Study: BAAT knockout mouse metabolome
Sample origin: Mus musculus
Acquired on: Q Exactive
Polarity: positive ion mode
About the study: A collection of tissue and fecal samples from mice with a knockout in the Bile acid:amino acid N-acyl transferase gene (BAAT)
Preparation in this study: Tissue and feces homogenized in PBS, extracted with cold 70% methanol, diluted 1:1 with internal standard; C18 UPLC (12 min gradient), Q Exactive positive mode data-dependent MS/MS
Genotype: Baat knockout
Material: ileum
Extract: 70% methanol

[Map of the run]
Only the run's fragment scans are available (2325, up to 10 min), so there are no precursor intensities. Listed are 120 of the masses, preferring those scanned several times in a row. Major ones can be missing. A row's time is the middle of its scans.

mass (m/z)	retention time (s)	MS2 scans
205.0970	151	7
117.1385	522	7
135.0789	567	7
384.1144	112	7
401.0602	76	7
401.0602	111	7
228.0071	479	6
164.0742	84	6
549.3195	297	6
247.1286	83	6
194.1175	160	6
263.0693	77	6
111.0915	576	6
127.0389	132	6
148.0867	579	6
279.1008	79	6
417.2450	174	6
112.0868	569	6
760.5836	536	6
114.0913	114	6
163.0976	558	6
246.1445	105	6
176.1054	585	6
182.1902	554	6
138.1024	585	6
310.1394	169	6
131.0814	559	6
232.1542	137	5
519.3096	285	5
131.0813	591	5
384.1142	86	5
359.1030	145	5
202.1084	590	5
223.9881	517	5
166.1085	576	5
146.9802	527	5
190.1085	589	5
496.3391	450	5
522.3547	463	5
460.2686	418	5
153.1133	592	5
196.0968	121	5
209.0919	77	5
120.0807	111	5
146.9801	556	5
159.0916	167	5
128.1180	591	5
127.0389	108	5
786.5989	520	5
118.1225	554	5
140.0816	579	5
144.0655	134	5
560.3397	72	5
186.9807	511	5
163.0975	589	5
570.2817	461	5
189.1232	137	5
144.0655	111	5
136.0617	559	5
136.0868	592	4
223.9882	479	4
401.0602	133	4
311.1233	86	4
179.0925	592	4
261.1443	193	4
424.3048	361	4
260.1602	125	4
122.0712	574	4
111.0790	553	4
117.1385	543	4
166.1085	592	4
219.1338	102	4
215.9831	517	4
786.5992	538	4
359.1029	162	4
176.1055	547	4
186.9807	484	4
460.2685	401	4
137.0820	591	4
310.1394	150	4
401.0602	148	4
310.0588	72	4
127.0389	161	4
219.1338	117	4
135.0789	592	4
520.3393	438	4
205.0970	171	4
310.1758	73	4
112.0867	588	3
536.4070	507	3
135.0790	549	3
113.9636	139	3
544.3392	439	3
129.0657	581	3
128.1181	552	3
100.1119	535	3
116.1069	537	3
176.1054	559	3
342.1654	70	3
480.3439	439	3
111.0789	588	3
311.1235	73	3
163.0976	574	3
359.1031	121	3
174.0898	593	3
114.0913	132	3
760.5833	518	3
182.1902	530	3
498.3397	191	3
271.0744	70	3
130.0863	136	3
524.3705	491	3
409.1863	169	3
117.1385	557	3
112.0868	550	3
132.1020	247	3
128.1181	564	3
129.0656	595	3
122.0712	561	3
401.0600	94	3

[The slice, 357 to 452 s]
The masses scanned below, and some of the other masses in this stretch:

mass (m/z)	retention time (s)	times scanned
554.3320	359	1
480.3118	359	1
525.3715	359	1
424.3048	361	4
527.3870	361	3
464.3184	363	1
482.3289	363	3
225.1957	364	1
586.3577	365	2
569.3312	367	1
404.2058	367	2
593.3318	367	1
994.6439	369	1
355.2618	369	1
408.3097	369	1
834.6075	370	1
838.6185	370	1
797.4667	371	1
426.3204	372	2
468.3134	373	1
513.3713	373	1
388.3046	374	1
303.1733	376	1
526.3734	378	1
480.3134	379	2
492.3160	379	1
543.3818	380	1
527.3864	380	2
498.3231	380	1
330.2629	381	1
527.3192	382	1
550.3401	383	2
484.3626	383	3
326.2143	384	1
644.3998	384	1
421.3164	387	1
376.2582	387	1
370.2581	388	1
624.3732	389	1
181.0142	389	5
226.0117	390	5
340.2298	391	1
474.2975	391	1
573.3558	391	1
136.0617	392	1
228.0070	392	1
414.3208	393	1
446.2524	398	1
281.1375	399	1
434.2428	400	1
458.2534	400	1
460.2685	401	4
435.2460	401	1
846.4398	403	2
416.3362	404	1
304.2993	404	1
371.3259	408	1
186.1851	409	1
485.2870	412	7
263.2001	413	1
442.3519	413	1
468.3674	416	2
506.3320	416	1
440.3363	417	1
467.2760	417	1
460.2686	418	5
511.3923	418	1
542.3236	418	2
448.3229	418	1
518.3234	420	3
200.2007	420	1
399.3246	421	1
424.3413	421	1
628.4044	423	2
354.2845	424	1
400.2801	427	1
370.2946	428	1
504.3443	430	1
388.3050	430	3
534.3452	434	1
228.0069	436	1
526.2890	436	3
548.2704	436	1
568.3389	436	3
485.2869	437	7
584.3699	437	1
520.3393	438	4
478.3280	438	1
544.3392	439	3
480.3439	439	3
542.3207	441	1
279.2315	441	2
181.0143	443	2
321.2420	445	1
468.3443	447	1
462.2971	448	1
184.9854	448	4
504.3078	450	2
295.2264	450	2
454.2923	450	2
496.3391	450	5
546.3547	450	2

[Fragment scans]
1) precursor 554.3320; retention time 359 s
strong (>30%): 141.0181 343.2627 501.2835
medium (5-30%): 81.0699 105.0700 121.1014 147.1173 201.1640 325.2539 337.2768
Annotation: Ion C29H48NO9+, likely [M+NH4]+ of C29H44O9; structure open. Confidence 0.76. Likely class: Steroids and steroid derivatives.
Annotated peaks: 501.2835 C29H41O7+ (2 H2O + NH3 lost) | 343.2627 C23H35O2+ | 337.2768 C24H35N+• | 201.1640 C15H21+ | 147.1173 C11H15+ | 141.0181 C6H5O4+ | 121.1014 C9H13+ | 105.0700 C8H9+ | 81.0699 C6H9+

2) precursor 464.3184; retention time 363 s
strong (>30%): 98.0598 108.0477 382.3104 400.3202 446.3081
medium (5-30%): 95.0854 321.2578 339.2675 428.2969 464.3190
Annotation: Ion formula probably C27H46NO3S+. Confidence 0.80.
Annotated peaks: 464.3190 precursor | 446.3081 C27H44NO2S+ (H2O lost) | 428.2969 C27H42NOS+ (2 H2O lost) | 400.3202 C26H42NO2+ (CH4OS lost) | 382.3104 C26H40NO+ | 339.2675 C24H35O+ | 321.2578 C24H33+ | 108.0477 C3H10NOS+ | 98.0598 C5H8NO+ | 95.0854 C7H11+

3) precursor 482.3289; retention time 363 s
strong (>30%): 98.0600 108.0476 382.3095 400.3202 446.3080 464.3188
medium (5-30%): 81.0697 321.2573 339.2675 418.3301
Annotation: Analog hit: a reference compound | CC(CCC(=O)O)C1CCC2C3C(O)CC4CC(N(C)CCS(=O)(=O)O)CCC4(C)C3CCC12C | [M+H]+ | delta -31.9898 | -O2. So [M+H]+ of C27H47NO4S. The link is tentative.
Annotated peaks: 464.3188 C27H46NO3S+ (H2O lost) | 446.3080 C27H44NO2S+ (2 H2O lost) | 339.2675 C24H35O+ | 321.2573 C24H33+ | 108.0476 C3H10NOS+ | 81.0697 C6H9+

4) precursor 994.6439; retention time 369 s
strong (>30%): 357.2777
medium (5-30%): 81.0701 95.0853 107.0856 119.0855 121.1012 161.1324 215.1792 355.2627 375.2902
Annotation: Fragments with one fitting formula: 161.1324 C12H17+, 121.1012 C9H13+, 119.0855 C9H11+, 107.0856 C8H11+, 95.0853 C7H11+, 81.0701 C6H9+.

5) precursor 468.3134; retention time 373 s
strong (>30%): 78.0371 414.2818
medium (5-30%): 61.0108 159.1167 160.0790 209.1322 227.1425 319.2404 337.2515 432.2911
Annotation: Level 3: related to the [M+H]+ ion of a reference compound, CC(CCC(=O)OCCN)C1CCC2C3C(O)CC4CC(O)CCC4(C)C3CC(O)C12C, with +S -O (+15.9772 Da). So [M+H]+ of C26H45NO4S. The link is tentative.
Annotated peaks: 432.2911 C26H42NO2S+ (2 H2O lost) | 414.2818 C26H40NOS+ (3 H2O lost) | 337.2515 C24H33O+ | 319.2404 C24H31+ | 227.1425 C16H19O+ | 209.1322 C16H17+ | 160.0790 C7H14NOS+ | 159.1167 C12H15+ | 78.0371 C2H8NS+

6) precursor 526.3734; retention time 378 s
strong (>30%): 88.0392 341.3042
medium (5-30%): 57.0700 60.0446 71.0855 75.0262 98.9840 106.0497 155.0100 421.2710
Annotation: Fragments with one fitting formula: 106.0497 C3H8NO3+, 88.0392 C3H6NO2+, 71.0855 C5H11+, 60.0446 C2H6NO+, 57.0700 C4H9+.

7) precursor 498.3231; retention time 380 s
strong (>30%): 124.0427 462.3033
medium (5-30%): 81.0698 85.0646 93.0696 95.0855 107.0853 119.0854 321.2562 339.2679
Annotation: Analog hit: Taurodeoxycholic acid | CC(CCC(=O)NCCS(=O)(=O)O)C1CCC2C3CCC4CC(O)CCC4(C)C3CC(O)C12C | [M+H]+ | delta -1.9793 | +CH2 -O. Likely C27H47NO5S, observed as [M+H]+. The link is tentative.
Annotated peaks: 462.3033 C27H44NO3S+ (2 H2O lost) | 339.2679 C24H35O+ | 321.2562 C24H33+ | 124.0427 C3H10NO2S+ | 119.0854 C9H11+ | 107.0853 C8H11+ | 95.0855 C7H11+ | 93.0696 C7H9+ | 81.0698 C6H9+

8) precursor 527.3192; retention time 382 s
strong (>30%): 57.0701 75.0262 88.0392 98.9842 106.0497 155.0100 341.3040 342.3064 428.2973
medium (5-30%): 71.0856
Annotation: Ion formula probably C24H49NO9P+. What was isolated is the M+1 isotope of that ion. Confidence 0.52.

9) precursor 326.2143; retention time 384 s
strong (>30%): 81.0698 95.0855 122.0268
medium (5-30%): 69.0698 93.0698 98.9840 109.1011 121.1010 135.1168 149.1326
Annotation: [M+H]+ of C18H31NO2S, probably S-farnesylcysteine, CC(C)=CCCC(C)=CCCC(C)=CCSCC(N)C(=O)O. Confidence 0.70. Likely class: Prenol lipids.
Annotated peaks: 149.1326 C11H17+ | 135.1168 C10H15+ | 122.0268 C3H8NO2S+ | 121.1010 C9H13+ | 109.1011 C8H13+ | 95.0855 C7H11+ | 93.0698 C7H9+ | 81.0698 C6H9+ | 69.0698 C5H9+ (*CC=C(C)C)
Candidates for C18H31NO2S [M+H]+, with the chance of each: S-farnesylcysteine, CC(C)=CCCC(C)=CCCC(C)=CCSCC(N)C(=O)O 0.70 | CC(C)=CCCC(C)=CCCC(C)=CCNC(CS)C(=O)O 0.08 | none of these 0.22

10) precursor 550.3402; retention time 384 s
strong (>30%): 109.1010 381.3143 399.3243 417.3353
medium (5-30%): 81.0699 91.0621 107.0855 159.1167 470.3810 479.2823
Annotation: Ion formula C27H52NO8S+; adduct and structure open.

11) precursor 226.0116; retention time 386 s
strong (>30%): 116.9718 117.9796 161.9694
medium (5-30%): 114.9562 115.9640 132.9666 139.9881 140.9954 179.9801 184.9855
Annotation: Reads as inorganic or metal-containing ion. Confidence 0.80.

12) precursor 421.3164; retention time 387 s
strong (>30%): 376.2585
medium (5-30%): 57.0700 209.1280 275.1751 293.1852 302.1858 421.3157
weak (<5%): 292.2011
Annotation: Ion formula probably C23H41N4O3+. Confidence 0.67.
Annotated peaks: 421.3157 precursor | 376.2585 C21H34N3O3+ (C2H7N lost) | 293.1852 C16H25N2O3+ | 292.2011 C16H26N3O2+ | 275.1751 C16H23N2O2+ | 209.1280 C11H17N2O2+ | 57.0700 C4H9+

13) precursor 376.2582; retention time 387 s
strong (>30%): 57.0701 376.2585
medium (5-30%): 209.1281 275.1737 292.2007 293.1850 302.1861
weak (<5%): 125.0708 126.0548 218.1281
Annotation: [M+H]+ of C21H33N3O3, probably CC(C)(C)C(=O)Nc1cc(NC(=O)C(C)(C)C)cc(NC(=O)C(C)(C)C)c1. Confidence 0.75. Likely class: Benzene and substituted derivatives.
Annotated peaks: 376.2585 precursor | 302.1861 C17H24N3O2+ (C4H10O lost) | 293.1850 C16H25N2O3+ (C5H9N lost) | 292.2007 C16H26N3O2+ (*Nc1cc(NC(=O)C(C)(C)C)cc(NC(=O)C(C)(C)C)c1) | 218.1281 C12H16N3O+ | 209.1281 C11H17N2O2+ | 126.0548 C6H8NO2+ | 125.0708 C6H9N2O+ | 57.0701 C4H9+ (*C(C)(C)C)
Candidates for C21H33N3O3 [M+H]+, with the chance of each: CC(C)(C)C(=O)Nc1cc(NC(=O)C(C)(C)C)cc(NC(=O)C(C)(C)C)c1 0.75 | none of these 0.25

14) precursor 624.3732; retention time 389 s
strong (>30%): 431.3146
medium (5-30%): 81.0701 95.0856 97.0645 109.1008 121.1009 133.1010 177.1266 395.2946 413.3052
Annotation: Ion C33H54NO10+, likely [M+NH4]+ of C33H50O10; structure open. Confidence 0.97. Likely class: Steroids and steroid derivatives.
Annotated peaks: 431.3146 C27H43O4+ | 413.3052 C27H41O3+ | 395.2946 C27H39O2+ | 177.1266 C12H17O+ | 133.1010 C10H13+ | 121.1009 C9H13+ | 109.1008 C8H13+ | 97.0645 C6H9O+ | 95.0856 C7H11+ | 81.0701 C6H9+

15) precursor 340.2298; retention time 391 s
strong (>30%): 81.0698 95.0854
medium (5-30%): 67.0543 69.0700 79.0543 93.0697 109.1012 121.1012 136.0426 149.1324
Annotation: [M+H]+ of C19H33NO2S, probably S-[(2E,6E)-farnesyl]-cysteine methyl ester, COC(=O)C(N)CSCC=C(C)CCC=C(C)CCC=C(C)C. Confidence 0.76. Likely class: Prenol lipids.
Annotated peaks: 149.1324 C11H17+ | 136.0426 C4H10NO2S+ (*SCC(N)C(=O)OC) | 121.1012 C9H13+ | 109.1012 C8H13+ | 95.0854 C7H11+ | 93.0697 C7H9+ | 81.0698 C6H9+ | 79.0543 C6H7+ | 69.0700 C5H9+ (*CC=C(C)C) | 67.0543 C5H7+
Candidates for C19H33NO2S [M+H]+, with the chance of each: S-[(2E,6E)-farnesyl]-cysteine methyl ester, COC(=O)C(N)CSCC=C(C)CCC=C(C)CCC=C(C)C 0.76 | none of these 0.24

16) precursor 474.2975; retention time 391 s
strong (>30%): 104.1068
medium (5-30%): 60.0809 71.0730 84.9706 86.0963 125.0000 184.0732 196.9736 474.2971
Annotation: Ion formula probably C24H45NO6P+. Confidence 0.74.
Annotated peaks: 474.2971 precursor | 184.0732 C5H15NO4P+ | 125.0000 C2H6O4P+ | 104.1068 C5H14NO+ | 86.0963 C5H12N+ | 60.0809 C3H10N+

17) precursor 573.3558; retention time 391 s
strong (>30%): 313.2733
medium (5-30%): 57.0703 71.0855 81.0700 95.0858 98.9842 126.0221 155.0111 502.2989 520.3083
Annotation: Ion C29H53N2O7S+, likely [M+NH4]+ of C29H49NO7S; structure open. Confidence 0.87. Likely class: Steroids and steroid derivatives. This scan alone may not settle the call.
Annotated peaks: 520.3083 C29H46NO5S+ (2 H2O + NH3 lost) | 502.2989 C29H44NO4S+ | 313.2733 C19H37O3+ | 155.0111 C2H7N2O4S+ | 126.0221 C2H8NO3S+ | 95.0858 C7H11+ | 81.0700 C6H9+ | 71.0855 C5H11+ | 57.0703 C4H9+

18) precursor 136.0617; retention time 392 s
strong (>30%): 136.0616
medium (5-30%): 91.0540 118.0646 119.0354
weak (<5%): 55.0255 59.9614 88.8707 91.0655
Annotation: Ion formula C5H6N5+; adduct and structure open.

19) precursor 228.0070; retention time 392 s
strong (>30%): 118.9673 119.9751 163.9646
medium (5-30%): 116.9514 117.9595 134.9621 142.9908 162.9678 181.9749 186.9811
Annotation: Reads as inorganic or metal-containing ion. Confidence 0.80.

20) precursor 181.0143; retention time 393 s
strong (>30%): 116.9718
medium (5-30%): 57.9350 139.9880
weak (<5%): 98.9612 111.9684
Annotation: Reads as inorganic or metal-containing ion. Confidence 0.80.

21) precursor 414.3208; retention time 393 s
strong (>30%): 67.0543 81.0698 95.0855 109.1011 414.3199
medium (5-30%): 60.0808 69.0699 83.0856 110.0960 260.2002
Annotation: Ion formula C23H44NO5+; adduct and structure open. Confidence 1.00.
Annotated peaks: 414.3199 precursor | 110.0960 C7H12N+ | 109.1011 C8H13+ | 95.0855 C7H11+ | 83.0856 C6H11+ | 81.0698 C6H9+ | 69.0699 C5H9+ | 67.0543 C5H7+ | 60.0808 C3H10N+

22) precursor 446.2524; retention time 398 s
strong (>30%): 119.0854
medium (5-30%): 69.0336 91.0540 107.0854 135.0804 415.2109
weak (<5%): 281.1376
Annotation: Ion C25H36NO6+, likely [M+NH4]+ of C25H32O6; structure open. Confidence 0.89.
Annotated peaks: 415.2109 C24H31O6+ (CH5N lost) | 281.1376 C15H21O5+ | 135.0804 C9H11O+ | 119.0854 C9H11+ | 107.0854 C8H11+ | 91.0540 C7H7+ | 69.0336 C4H5O+
Candidates for C25H32O6 [M+NH4]+, with the chance of each: Cc1ccc(C2OC(C(O)CO)C3OC(c4ccc(C)c(C)c4)OC(C)C3O2)cc1C 0.13 | Cc1ccc(C2OC3COC(c4ccc(C(C)C)cc4)OC3C(C(O)CO)O2)cc1C 0.09 | Cc1ccc(C2OCC3OC(c4ccc(C(C)C)cc4)OC(C(O)CO)C3O2)cc1C 0.05 | none of these 0.73

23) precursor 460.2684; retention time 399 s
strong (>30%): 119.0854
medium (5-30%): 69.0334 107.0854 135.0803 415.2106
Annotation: Ion formula probably C26H38NO6+. This scan alone may not settle the call. Confidence 0.70.
Annotated peaks: 415.2106 C24H31O6+ (C2H7N lost) | 135.0803 C9H11O+ | 119.0854 C9H11+ | 107.0854 C8H11+ | 69.0334 C4H5O+

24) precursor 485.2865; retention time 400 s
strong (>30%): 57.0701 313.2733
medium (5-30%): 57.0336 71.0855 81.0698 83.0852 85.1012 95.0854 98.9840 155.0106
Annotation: Tentatively the lipid LPG 16:0 (C22H45O9P, [M+H]+). Confidence 0.66.
Annotated peaks: 313.2733 C19H37O3+ | 155.0106 C3H8O5P+ | 98.9840 H4O4P+ | 95.0854 C7H11+ | 85.1012 C6H13+ | 83.0852 C6H11+ | 81.0698 C6H9+ | 71.0855 C5H11+ | 57.0701 C4H9+ | 57.0336 C3H5O+

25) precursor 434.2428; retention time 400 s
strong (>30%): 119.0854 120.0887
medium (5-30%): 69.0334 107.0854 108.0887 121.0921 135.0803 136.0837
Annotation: Tentative formulas, best first: C26H32N3O3+ 0.83. The first would be C26H31N3O3 as [M+H]+. Under C26H32N3O3+: fragment formulas: 135.0803 C9H11O+, 119.0854 C9H11+, 107.0854 C8H11+, 69.0334 C4H5O+.

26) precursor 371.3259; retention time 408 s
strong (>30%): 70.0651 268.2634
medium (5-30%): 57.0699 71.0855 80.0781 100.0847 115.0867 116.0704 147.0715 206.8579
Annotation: Ion formula C21H43N2O3+; adduct and structure open. Confidence 1.00. Likely class: Carboxylic acids and derivatives.
Annotated peaks: 268.2634 C17H34NO+ | 116.0704 C5H10NO2+ | 115.0867 C5H11N2O+ | 71.0855 C5H11+ | 70.0651 C4H8N+ | 57.0699 C4H9+

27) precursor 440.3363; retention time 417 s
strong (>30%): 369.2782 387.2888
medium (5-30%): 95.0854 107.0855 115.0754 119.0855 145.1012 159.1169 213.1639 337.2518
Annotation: Ion formula C25H46NO5+; adduct and structure open. Confidence 1.00. Likely class: Steroids and steroid derivatives.
Annotated peaks: 387.2888 C25H39O3+ (2 H2O + NH3 lost) | 369.2782 C25H37O2+ | 337.2518 C24H33O+ | 213.1639 C16H21+ | 159.1169 C12H15+ | 145.1012 C11H13+ | 119.0855 C9H11+ | 115.0754 C6H11O2+ | 107.0855 C8H11+ | 95.0854 C7H11+

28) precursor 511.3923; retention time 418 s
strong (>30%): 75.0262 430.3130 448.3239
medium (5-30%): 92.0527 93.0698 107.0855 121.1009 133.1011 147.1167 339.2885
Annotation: Ion formula probably C29H55N2O3S+. Confidence 0.66. Likely class: Steroids and steroid derivatives.
Annotated peaks: 448.3239 C27H46NO2S+ | 430.3130 C27H44NOS+ | 339.2885 C21H39O3+ | 147.1167 C11H15+ | 133.1011 C10H13+ | 121.1009 C9H13+ | 107.0855 C8H11+ | 93.0698 C7H9+ | 92.0527 C3H10NS+ | 75.0262 C3H7S+

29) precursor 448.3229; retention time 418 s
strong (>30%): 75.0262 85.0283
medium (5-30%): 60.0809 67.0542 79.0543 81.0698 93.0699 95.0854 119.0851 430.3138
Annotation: Ion formula probably C27H46NO2S+. Confidence 0.55.
Annotated peaks: 430.3138 C27H44NOS+ (H2O lost) | 119.0851 C9H11+ | 95.0854 C7H11+ | 93.0699 C7H9+ | 85.0283 C4H5O2+ | 81.0698 C6H9+ | 79.0543 C6H7+ | 75.0262 C3H7S+ | 67.0542 C5H7+ | 60.0809 C3H10N+

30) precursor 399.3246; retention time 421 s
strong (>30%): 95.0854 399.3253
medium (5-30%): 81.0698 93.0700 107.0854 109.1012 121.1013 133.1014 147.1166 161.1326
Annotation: Ion formula C27H43O2+; adduct and structure open. Confidence 1.00. Likely class: Steroids and steroid derivatives.
Annotated peaks: 399.3253 precursor | 161.1326 C12H17+ | 147.1166 C11H15+ | 133.1014 C10H13+ | 121.1013 C9H13+ | 109.1012 C8H13+ | 107.0854 C8H11+ | 95.0854 C7H11+ | 93.0700 C7H9+ | 81.0698 C6H9+

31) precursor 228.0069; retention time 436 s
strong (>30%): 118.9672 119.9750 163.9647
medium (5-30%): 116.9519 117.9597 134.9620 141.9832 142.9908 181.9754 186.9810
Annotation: Reads as inorganic or metal-containing ion. Confidence 0.80.

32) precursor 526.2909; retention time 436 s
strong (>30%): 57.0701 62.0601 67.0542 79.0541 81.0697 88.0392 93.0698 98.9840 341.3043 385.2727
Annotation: Fragments are those of a lysophosphatidylethanolamine. Mass fits LPE 22:6, C27H44NO7P, as [M+H]+.
Annotated peaks: 385.2727 C25H37O3+ | 341.3043 C21H41O3+ | 98.9840 H4O4P+ | 93.0698 C7H9+ | 88.0392 C3H6NO2+ | 81.0697 C6H9+ | 79.0541 C6H7+ | 67.0542 C5H7+ | 62.0601 C2H8NO+ | 57.0701 C4H9+

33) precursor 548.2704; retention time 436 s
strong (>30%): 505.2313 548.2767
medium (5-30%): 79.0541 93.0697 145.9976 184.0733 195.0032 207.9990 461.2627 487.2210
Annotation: Appears at about the same time as scan 32, and the two masses fit one molecule, C27H44NO7P, as [M+H]+ there and [M+Na]+ here. From this scan alone: Fragments with one fitting formula: 93.0697 C7H9+, 79.0541 C6H7+.

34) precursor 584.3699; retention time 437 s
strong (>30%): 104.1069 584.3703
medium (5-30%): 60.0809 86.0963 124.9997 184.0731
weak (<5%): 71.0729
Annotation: Ion formula probably C31H55NO7P+. Confidence 0.78. Likely class: Glycerophospholipids.
Annotated peaks: 584.3703 precursor | 184.0731 C5H15NO4P+ | 124.9997 C2H6O4P+ | 104.1069 C5H14NO+ | 86.0963 C5H12N+ | 60.0809 C3H10N+

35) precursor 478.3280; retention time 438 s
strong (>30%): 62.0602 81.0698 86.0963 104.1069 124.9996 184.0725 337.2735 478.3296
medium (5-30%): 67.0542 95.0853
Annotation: Tentatively the lipid LPC O-16:2 (C24H48NO6P, [M+H]+). Confidence 0.50.
Annotated peaks: 478.3296 precursor | 337.2735 C21H37O3+ | 184.0725 C5H15NO4P+ | 124.9996 C2H6O4P+ | 104.1069 C5H14NO+ | 95.0853 C7H11+ | 86.0963 C5H12N+ | 81.0698 C6H9+ | 67.0542 C5H7+ | 62.0602 C2H8NO+

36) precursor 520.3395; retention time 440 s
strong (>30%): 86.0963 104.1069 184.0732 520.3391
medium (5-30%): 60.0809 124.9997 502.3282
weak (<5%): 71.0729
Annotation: LPC 18:2, C26H50NO7P, [M+H]+; lysophosphatidylcholine by its class-specific fragments. Double-bond position and branching are not determined.
Annotated peaks: 520.3391 precursor | 502.3282 C26H49NO6P+ (H2O lost) | 184.0732 C5H15NO4P+ | 124.9997 C2H6O4P+ | 104.1069 C5H14NO+ | 86.0963 C5H12N+ | 60.0809 C3H10N+

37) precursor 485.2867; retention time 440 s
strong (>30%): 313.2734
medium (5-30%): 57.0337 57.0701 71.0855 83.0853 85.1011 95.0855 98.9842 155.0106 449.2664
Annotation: Tentatively the lipid LPG 16:0 (C22H45O9P, [M+H]+). Confidence 0.67.
Annotated peaks: 449.2664 C22H42O7P+ (2 H2O lost) | 313.2734 C19H37O3+ | 155.0106 C3H8O5P+ | 98.9842 H4O4P+ | 95.0855 C7H11+ | 85.1011 C6H13+ | 83.0853 C6H11+ | 71.0855 C5H11+ | 57.0701 C4H9+ | 57.0337 C3H5O+

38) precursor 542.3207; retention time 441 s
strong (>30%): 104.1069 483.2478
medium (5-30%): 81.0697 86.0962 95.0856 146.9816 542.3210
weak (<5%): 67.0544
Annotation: Comes out with scan 36, and the two masses fit one molecule, C26H50NO7P, as [M+H]+ there and [M+Na]+ here. That would make the ion C26H50NNaO7P+.
Annotated peaks: 542.3210 precursor | 483.2478 C23H41NaO7P+ (C3H9N lost) | 146.9816 C2H5NaO4P+ | 104.1069 C5H14NO+ | 95.0856 C7H11+ | 86.0962 C5H12N+ | 81.0697 C6H9+ | 67.0544 C5H7+

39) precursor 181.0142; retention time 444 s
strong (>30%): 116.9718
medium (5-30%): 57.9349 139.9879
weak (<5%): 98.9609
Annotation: Reads as inorganic or metal-containing ion. Confidence 0.80.

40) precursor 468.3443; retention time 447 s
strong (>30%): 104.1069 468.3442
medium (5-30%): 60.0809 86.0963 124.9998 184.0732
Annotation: Probably LPC O-15:0, C23H50NO6P, as [M+H]+. Confidence 0.73.
Annotated peaks: 468.3442 precursor | 184.0732 C5H15NO4P+ | 124.9998 C2H6O4P+ | 104.1069 C5H14NO+ | 86.0963 C5H12N+ | 60.0809 C3H10N+

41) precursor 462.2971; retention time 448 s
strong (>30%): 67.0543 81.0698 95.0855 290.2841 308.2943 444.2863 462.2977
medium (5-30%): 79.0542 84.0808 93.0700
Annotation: Probably LPE O-18:3, C23H44NO6P, as [M+H]+. Confidence 0.83.
Annotated peaks: 462.2977 precursor | 444.2863 C23H43NO5P+ (H2O lost) | 308.2943 C20H38NO+ | 290.2841 C20H36N+ | 95.0855 C7H11+ | 93.0700 C7H9+ | 84.0808 C5H10N+ | 81.0698 C6H9+ | 79.0542 C6H7+ | 67.0543 C5H7+

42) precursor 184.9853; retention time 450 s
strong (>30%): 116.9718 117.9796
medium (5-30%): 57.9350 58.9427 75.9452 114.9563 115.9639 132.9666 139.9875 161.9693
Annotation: Reads as inorganic or metal-containing ion. Confidence 0.80.

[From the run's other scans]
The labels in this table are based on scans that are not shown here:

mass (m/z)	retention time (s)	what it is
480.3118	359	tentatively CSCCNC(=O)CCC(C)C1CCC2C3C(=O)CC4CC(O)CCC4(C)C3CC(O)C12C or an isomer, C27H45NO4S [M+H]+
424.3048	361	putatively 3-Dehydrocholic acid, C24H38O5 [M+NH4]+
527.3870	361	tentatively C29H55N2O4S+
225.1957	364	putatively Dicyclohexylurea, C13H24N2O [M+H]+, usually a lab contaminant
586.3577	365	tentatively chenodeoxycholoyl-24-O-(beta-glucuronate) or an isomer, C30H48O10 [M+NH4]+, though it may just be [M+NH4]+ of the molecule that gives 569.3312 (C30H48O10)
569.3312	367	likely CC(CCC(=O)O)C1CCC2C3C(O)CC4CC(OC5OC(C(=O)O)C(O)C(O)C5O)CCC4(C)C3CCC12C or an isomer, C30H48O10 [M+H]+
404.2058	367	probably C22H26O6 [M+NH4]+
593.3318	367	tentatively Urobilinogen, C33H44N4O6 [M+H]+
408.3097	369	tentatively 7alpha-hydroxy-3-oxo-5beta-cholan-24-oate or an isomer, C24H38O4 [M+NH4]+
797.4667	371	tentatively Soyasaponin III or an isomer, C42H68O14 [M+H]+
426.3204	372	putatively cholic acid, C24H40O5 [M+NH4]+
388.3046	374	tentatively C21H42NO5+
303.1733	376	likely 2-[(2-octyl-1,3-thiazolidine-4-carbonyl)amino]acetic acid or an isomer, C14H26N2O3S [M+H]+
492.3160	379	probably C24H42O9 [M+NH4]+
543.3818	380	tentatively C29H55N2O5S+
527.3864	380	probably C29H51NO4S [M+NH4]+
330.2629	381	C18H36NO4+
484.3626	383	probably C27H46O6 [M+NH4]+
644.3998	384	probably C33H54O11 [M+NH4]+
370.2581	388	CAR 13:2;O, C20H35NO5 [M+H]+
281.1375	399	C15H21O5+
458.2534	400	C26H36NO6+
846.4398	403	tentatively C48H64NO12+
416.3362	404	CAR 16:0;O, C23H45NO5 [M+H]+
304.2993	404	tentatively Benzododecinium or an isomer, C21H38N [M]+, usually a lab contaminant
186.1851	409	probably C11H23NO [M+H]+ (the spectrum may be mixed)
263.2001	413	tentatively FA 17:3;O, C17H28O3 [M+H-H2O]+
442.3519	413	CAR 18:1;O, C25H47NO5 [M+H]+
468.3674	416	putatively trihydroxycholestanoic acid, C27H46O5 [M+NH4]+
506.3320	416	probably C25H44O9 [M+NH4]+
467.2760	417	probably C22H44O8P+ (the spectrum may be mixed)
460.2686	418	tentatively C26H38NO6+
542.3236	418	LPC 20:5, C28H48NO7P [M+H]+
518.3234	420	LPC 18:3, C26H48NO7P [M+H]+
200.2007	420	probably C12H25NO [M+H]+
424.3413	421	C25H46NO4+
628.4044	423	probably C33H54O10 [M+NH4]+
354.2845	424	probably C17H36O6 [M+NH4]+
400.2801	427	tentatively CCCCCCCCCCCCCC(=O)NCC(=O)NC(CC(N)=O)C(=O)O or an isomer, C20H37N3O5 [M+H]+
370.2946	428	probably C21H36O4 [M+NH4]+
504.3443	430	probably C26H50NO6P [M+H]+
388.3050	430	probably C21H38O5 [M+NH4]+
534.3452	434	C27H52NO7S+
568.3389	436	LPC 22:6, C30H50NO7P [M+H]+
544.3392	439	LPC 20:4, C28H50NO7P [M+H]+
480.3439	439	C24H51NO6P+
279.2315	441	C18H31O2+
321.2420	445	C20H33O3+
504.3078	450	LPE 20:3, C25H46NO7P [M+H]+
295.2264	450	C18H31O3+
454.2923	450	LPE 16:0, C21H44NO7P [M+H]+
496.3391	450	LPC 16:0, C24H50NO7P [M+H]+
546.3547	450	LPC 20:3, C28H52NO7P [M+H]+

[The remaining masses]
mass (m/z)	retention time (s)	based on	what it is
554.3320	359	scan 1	probably C29H44O9 [M+NH4]+
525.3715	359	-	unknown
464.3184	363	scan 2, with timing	probably [M+H-H2O]+ of the molecule that gives 482.3289 (C27H47NO4S)
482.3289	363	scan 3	probably C27H47NO4S [M+H]+
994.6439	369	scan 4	unknown
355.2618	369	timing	probably [M+H-2H2O]+ of the molecule that gives 408.3097 (tentatively 7alpha-hydroxy-3-oxo-5beta-cholan-24-oate or an isomer)
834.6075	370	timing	probably [2M+NH4]+ of the molecule that gives 426.3204 (putatively cholic acid)
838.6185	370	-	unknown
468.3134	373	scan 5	probably C26H45NO4S [M+H]+
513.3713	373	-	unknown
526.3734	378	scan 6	unknown
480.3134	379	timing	probably [M+H-H2O]+ of the molecule that gives 498.3231 (C27H47NO5S)
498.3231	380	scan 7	probably C27H47NO5S [M+H]+
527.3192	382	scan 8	perhaps an isotope peak of C24H49NO9P+
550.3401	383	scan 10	probably C27H52NO8S+
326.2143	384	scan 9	likely S-farnesylcysteine, C18H31NO2S [M+H]+
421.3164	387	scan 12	tentatively C23H41N4O3+
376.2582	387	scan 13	likely CC(C)(C)C(=O)Nc1cc(NC(=O)C(C)(C)C)cc(NC(=O)C(C)(C)C)c1, C21H33N3O3 [M+H]+, usually a lab contaminant
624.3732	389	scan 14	probably C33H50O10 [M+NH4]+
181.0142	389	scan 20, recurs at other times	probably an inorganic or metal-containing ion (perhaps background, or a peak's tail)
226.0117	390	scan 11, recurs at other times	probably an inorganic or metal-containing ion (perhaps background, or a peak's tail)
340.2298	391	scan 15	likely S-[(2E,6E)-farnesyl]-cysteine methyl ester, C19H33NO2S [M+H]+
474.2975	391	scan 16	tentatively C24H45NO6P+
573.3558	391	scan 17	probably C29H49NO7S [M+NH4]+
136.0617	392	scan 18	probably C5H6N5+
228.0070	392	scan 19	probably an inorganic or metal-containing ion
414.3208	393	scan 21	C23H44NO5+
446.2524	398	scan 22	probably C25H32O6 [M+NH4]+
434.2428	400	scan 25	unknown
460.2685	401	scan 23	tentatively C26H38NO6+
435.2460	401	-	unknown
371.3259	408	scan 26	C21H43N2O3+
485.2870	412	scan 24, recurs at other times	tentatively LPG 16:0, C22H45O9P [M+H]+ (perhaps background, or a peak's tail)
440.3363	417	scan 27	C25H46NO5+
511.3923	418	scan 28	tentatively C29H55N2O3S+
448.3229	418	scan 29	tentatively C27H46NO2S+
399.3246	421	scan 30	C27H43O2+
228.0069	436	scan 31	probably an inorganic or metal-containing ion
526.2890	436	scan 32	LPE 22:6, C27H44NO7P [M+H]+
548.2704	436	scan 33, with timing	probably [M+Na]+ of the molecule that gives 526.2890 (LPE 22:6)
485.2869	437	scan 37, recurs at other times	tentatively LPG 16:0, C22H45O9P [M+H]+ (perhaps background, or a peak's tail)
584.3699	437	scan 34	tentatively C31H55NO7P+
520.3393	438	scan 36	LPC 18:2, C26H50NO7P [M+H]+
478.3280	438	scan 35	tentatively LPC O-16:2, C24H48NO6P [M+H]+
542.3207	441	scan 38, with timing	probably [M+Na]+ of the molecule that gives 520.3393 (LPC 18:2)
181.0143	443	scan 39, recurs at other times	probably an inorganic or metal-containing ion (perhaps background, or a peak's tail)
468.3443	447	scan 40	likely LPC O-15:0, C23H50NO6P [M+H]+
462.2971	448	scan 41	likely LPE O-18:3, C23H44NO6P [M+H]+
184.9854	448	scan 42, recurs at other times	probably an inorganic or metal-containing ion (perhaps background, or a peak's tail)

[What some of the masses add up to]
- At 363 s, 2 masses probably come from one molecule, C27H47NO4S: 482.3289 [M+H]+ and 464.3184 [M+H-H2O]+.
- At 369 s, 2 masses probably come from one molecule, tentatively 7alpha-hydroxy-3-oxo-5beta-cholan-24-oate or an isomer (C24H38O4): 408.3097 [M+NH4]+ and 355.2618 [M+H-2H2O]+.
- At 372 s, 2 masses probably come from one molecule, putatively cholic acid (C24H40O5): 426.3204 [M+NH4]+ and 834.6075 [2M+NH4]+.
- At 380 s, 2 masses probably come from one molecule, C27H47NO5S: 498.3231 [M+H]+ and 480.3134 [M+H-H2O]+.
- At 436 s, 2 masses probably come from one molecule, LPE 22:6 (C27H44NO7P): 526.2890 [M+H]+ and 548.2704 [M+Na]+.
- At 438 s, 2 masses probably come from one molecule, LPC 18:2 (C26H50NO7P): 520.3393 [M+H]+ and 542.3207 [M+Na]+.